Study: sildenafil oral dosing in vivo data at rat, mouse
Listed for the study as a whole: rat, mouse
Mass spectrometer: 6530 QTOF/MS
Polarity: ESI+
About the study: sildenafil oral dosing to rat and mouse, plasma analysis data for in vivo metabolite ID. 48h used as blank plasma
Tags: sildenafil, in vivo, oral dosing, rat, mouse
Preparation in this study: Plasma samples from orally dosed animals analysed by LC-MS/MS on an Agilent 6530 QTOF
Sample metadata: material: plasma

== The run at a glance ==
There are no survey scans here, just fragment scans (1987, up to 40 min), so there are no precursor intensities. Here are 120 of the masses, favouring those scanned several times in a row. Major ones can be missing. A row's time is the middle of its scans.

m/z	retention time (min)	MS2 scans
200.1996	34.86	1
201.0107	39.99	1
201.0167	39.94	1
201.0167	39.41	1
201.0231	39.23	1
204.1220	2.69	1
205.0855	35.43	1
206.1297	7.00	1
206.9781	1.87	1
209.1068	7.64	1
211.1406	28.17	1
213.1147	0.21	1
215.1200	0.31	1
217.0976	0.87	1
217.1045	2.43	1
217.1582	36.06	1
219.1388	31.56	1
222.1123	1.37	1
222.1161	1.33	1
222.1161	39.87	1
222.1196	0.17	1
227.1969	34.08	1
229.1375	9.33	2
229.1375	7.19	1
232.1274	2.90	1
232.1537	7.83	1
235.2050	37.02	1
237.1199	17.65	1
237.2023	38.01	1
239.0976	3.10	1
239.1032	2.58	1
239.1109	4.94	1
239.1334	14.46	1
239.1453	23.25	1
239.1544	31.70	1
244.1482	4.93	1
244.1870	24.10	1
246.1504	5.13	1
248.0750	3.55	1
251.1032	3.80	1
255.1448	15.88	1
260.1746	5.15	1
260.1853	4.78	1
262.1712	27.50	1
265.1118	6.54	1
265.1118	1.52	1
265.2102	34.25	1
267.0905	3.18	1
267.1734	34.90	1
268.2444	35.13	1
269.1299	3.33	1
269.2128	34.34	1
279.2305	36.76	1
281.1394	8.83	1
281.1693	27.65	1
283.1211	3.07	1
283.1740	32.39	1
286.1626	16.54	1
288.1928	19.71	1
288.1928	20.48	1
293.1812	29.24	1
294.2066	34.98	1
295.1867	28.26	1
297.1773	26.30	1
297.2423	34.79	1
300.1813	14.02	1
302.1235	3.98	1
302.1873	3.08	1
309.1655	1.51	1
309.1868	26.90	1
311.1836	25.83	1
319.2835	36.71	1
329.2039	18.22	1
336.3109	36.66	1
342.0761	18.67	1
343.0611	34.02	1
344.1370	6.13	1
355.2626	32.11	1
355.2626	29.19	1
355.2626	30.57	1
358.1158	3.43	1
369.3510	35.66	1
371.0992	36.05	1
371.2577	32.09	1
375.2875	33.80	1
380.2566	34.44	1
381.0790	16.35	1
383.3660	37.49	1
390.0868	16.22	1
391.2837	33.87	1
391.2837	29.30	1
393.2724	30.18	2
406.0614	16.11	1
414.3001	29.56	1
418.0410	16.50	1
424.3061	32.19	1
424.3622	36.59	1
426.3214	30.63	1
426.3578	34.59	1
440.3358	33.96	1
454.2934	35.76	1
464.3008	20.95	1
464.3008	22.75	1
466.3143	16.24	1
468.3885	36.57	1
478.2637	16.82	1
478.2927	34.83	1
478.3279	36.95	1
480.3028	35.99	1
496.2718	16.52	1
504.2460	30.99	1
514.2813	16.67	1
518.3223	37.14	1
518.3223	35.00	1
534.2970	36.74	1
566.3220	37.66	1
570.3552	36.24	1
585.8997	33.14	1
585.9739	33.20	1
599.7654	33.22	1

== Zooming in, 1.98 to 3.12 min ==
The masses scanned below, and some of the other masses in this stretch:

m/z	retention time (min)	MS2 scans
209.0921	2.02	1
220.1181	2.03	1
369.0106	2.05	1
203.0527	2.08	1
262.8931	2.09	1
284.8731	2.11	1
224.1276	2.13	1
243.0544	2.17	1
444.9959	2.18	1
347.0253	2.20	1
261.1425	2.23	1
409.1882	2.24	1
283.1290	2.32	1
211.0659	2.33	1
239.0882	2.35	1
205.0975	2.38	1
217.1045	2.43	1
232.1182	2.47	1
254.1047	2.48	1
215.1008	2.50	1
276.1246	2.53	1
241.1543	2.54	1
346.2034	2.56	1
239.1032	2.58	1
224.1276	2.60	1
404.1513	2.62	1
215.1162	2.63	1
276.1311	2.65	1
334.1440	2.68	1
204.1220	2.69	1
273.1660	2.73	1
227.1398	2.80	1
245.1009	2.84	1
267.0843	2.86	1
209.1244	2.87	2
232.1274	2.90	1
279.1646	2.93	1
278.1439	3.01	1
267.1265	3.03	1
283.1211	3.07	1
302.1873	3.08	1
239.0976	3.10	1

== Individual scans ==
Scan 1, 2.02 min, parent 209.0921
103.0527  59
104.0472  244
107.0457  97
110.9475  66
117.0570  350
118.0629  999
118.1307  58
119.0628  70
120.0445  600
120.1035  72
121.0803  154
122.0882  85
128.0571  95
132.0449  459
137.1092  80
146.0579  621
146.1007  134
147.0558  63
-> Composition C10H13N2O3+; not identified further.
Chance of each structure for C10H12N2O3 [M+H]+: 0.10 Kynurenine, Nc1ccccc1C(=O)CC(N)C(=O)O; 0.90 something else
Peak assignments: 107.0457 C2H7N2O3+; 117.0570 C8H7N+•; 120.0445 C7H6NO+ (loss of C3H7NO2); 132.0449 C8H6NO+ (loss of C2H7NO2); 147.0558 C8H7N2O+ (loss of C2H6O2)

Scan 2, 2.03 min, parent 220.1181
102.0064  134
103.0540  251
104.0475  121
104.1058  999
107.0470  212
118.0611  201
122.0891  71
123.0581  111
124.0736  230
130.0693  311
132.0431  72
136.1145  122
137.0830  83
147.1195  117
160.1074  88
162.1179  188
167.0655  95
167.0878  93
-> Ion formula probably C9H18NO5+. A better scan would help confirm this.

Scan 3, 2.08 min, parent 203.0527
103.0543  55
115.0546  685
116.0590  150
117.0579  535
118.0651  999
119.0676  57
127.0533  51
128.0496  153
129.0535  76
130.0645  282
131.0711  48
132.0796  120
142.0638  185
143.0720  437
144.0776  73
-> By mass alone: 132.0796 C9H10N+, 128.0496 C9H6N+, 127.0533 C10H7+, 115.0546 C9H7+, 103.0543 C8H7+.

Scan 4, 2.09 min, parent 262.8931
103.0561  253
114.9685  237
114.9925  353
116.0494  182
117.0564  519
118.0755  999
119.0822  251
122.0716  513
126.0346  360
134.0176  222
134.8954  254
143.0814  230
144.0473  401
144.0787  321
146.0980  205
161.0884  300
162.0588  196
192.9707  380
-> Unassigned.

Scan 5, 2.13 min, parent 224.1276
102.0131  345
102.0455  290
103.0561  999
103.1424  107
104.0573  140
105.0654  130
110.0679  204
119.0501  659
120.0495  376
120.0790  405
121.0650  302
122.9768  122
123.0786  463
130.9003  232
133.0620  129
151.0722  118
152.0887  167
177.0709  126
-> Composition C12H18NO3+; not identified further. Some main peaks are unassigned, so the spectrum may be mixed.

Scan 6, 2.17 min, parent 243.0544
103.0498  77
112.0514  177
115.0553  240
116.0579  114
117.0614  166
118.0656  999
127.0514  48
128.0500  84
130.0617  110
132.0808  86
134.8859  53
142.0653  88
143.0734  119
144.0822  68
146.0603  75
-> By mass alone: 132.0808 C9H10N+, 128.0500 C9H6N+, 118.0656 C8H8N+, 103.0498 C3H7N2O2+.

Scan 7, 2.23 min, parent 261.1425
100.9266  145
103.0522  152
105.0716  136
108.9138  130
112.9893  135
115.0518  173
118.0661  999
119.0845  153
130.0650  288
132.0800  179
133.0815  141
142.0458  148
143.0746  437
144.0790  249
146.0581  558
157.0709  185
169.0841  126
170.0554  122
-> Ion formula probably C11H21N2O5+. This spectrum alone may not be enough to confirm it.

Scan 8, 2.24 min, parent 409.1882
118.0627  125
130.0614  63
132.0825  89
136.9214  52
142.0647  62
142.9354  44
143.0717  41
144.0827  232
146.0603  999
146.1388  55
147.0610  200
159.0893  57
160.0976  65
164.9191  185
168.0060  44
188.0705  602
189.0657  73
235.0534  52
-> Ion formula probably C22H30KN2O3+.
Peak assignments: 142.0647 C10H8N+; 146.0603 C9H8NO+; 168.0060 C5H7KNO3+; 188.0705 C11H10NO2+; 189.0657 C10H9N2O2+

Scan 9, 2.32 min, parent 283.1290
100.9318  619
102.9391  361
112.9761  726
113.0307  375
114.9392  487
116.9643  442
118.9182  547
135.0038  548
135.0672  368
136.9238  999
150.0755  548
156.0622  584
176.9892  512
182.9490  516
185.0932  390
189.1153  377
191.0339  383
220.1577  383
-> No confident match or formula.

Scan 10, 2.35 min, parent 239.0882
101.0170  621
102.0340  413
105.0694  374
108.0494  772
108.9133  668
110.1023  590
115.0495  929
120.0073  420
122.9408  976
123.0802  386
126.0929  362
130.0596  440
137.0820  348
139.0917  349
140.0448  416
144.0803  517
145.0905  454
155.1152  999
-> By mass alone: 144.0803 C10H10N+, 140.0448 C5H6N3O2+, 115.0495 C4H7N2O2+.

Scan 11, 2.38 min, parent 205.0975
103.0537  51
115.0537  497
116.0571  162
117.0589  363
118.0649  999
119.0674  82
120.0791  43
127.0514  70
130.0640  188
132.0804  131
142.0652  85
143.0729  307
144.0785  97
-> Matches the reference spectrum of Tryptophan. Formula C11H12N2O2, ion [M+H]+, structure OC(=O)C(N)Cc1c[nH]c2ccccc12. (Indoles and derivatives).
Peak assignments: 103.0537 C8H7+; 115.0537 C9H7+ (loss of C2H6N2O2); 118.0649 C8H8N+ (loss of C3H5NO2); 130.0640 C9H8N+ indolylmethyl (quinolinium); 132.0804 C9H10N+ (loss of C2H3NO2); 142.0652 C10H8N+ (loss of CH5NO2); 143.0729 C10H9N+•

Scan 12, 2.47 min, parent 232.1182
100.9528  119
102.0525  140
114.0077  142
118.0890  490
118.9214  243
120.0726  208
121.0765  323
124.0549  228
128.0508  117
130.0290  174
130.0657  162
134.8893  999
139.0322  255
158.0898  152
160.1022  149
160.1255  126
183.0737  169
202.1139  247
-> Not annotated.

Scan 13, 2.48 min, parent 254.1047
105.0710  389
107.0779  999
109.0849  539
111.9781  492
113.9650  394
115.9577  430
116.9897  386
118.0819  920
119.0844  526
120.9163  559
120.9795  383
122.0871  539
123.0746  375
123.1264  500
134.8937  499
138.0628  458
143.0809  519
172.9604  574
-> By mass alone: 119.0844 C9H11+.

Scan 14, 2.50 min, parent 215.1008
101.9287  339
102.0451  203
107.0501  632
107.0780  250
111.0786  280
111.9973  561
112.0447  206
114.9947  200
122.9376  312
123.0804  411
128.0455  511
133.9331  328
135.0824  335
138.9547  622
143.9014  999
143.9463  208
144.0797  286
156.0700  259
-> Unknown.

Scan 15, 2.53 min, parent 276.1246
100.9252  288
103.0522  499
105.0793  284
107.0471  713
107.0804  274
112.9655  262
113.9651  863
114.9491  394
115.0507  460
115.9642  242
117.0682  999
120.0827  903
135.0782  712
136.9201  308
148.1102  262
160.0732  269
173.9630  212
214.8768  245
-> Unknown.

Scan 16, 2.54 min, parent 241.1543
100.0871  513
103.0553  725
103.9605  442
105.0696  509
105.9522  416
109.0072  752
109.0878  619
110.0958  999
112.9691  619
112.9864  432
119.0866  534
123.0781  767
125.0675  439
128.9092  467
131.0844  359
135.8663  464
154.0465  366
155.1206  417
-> Ion formula probably C12H21N2O3+. Some main peaks are unassigned, so the spectrum may be mixed.

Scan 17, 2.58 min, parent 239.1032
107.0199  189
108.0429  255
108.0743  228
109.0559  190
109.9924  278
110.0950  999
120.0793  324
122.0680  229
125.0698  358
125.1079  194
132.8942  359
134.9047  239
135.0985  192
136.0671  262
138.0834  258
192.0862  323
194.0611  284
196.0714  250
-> By mass alone: 125.1079 C7H13N2+.

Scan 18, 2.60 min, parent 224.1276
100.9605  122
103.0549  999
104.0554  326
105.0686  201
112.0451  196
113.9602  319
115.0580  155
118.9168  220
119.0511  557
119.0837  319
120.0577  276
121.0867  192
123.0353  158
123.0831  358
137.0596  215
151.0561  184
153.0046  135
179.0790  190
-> Ion formula probably C12H18NO3+. Some main peaks are unassigned, so the spectrum may be mixed.

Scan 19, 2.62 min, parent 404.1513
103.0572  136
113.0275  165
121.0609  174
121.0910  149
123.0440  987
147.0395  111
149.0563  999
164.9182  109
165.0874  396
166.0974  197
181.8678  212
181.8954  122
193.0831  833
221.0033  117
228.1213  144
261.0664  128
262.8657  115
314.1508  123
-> By mass alone: 123.0440 C7H7O2+.

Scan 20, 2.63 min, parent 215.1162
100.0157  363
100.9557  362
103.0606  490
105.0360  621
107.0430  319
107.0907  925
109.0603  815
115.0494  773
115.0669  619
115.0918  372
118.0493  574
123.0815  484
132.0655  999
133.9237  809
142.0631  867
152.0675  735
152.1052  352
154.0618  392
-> Not annotated.

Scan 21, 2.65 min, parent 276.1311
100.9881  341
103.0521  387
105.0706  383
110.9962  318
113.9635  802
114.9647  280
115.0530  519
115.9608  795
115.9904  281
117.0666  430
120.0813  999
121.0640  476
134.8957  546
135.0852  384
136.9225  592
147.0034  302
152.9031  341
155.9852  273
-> By mass alone: 120.0813 C8H10N+. Commonly read as 120.0813 (phenylalanine immonium), though other structures fit.

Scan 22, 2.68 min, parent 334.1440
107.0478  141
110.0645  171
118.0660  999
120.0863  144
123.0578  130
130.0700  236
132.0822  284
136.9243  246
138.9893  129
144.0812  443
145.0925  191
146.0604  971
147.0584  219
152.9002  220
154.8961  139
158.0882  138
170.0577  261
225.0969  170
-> By mass alone: 144.0812 C10H10N+.

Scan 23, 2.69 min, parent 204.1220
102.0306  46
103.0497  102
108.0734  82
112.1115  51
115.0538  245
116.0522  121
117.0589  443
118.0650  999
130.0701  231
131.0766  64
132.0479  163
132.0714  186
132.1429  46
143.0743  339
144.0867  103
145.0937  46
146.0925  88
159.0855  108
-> By mass alone: 112.1115 C7H14N+.

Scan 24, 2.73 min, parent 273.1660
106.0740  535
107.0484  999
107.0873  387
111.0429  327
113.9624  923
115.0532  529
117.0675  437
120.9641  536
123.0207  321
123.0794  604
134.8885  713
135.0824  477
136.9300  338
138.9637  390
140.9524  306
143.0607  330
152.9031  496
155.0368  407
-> By mass alone: 115.0532 C9H7+.

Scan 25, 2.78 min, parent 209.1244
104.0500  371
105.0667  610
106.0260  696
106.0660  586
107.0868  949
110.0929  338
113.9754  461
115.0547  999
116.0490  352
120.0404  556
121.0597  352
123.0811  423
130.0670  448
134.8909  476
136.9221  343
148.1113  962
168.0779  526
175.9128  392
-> The ion at 105.0667 would be the monomer if this is a proton-bound dimer. By mass alone: 148.1113 C10H14N+.

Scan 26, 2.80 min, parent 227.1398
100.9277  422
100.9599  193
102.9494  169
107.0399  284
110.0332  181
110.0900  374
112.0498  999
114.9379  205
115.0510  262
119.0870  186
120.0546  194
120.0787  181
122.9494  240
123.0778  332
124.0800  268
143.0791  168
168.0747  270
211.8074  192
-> Unassigned.

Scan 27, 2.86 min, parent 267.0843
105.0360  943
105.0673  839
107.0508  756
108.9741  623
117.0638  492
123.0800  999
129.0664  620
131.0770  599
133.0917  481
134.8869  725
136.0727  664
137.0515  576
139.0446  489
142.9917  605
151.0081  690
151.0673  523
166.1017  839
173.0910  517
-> By mass alone: 173.0910 C7H13N2O3+.

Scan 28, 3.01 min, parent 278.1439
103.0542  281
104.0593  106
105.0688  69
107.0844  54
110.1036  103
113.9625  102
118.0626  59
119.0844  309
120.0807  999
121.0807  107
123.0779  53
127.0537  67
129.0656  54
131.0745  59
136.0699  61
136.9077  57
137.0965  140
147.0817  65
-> By mass alone: 129.0656 C5H9N2O2+.

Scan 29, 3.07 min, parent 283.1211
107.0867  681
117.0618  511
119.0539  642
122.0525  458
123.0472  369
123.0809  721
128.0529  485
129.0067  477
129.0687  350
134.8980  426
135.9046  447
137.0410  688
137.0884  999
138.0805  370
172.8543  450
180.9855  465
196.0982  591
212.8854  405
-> By mass alone: 129.0687 C10H9+.

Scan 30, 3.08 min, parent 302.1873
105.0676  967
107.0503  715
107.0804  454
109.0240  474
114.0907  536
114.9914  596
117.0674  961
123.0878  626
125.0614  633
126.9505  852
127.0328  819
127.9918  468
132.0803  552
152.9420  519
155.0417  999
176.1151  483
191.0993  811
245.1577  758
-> By mass alone: 132.0803 C9H10N+, 107.0804 C3H11N2O2+.

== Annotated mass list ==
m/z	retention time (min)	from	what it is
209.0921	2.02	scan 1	C10H13N2O3+
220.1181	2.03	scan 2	tentatively C9H18NO5+
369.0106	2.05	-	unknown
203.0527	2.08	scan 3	unknown
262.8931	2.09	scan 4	unknown
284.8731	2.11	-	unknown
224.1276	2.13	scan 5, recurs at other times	probably C12H18NO3+ (the spectrum may be mixed) (perhaps background, or a peak's tail)
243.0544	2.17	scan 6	unknown
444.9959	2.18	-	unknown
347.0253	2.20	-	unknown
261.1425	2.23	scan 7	tentatively C11H21N2O5+
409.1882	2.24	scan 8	tentatively C22H30KN2O3+
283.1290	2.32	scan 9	unknown
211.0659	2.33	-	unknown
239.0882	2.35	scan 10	unknown
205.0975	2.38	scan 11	putatively Tryptophan, C11H12N2O2 [M+H]+
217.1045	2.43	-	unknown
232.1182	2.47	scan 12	unknown
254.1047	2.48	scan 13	unknown
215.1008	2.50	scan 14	unknown
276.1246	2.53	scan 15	unknown
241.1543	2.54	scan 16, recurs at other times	tentatively C12H21N2O3+ (the spectrum may be mixed) (perhaps background, or a peak's tail)
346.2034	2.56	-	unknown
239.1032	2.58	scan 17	unknown
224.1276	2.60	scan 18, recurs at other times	tentatively C12H18NO3+ (the spectrum may be mixed) (perhaps background, or a peak's tail)
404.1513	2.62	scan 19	unknown
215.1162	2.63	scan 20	unknown
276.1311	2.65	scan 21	unknown
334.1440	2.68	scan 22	unknown
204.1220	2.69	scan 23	unknown
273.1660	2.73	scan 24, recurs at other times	unknown (perhaps background, or a peak's tail)
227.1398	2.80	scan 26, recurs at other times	unknown (perhaps background, or a peak's tail)
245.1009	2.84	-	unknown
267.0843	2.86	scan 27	unknown
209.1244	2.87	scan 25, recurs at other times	unknown (perhaps background, or a peak's tail)
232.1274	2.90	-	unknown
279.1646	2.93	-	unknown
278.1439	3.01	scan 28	unknown
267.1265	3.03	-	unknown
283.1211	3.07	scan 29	unknown
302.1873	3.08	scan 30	unknown
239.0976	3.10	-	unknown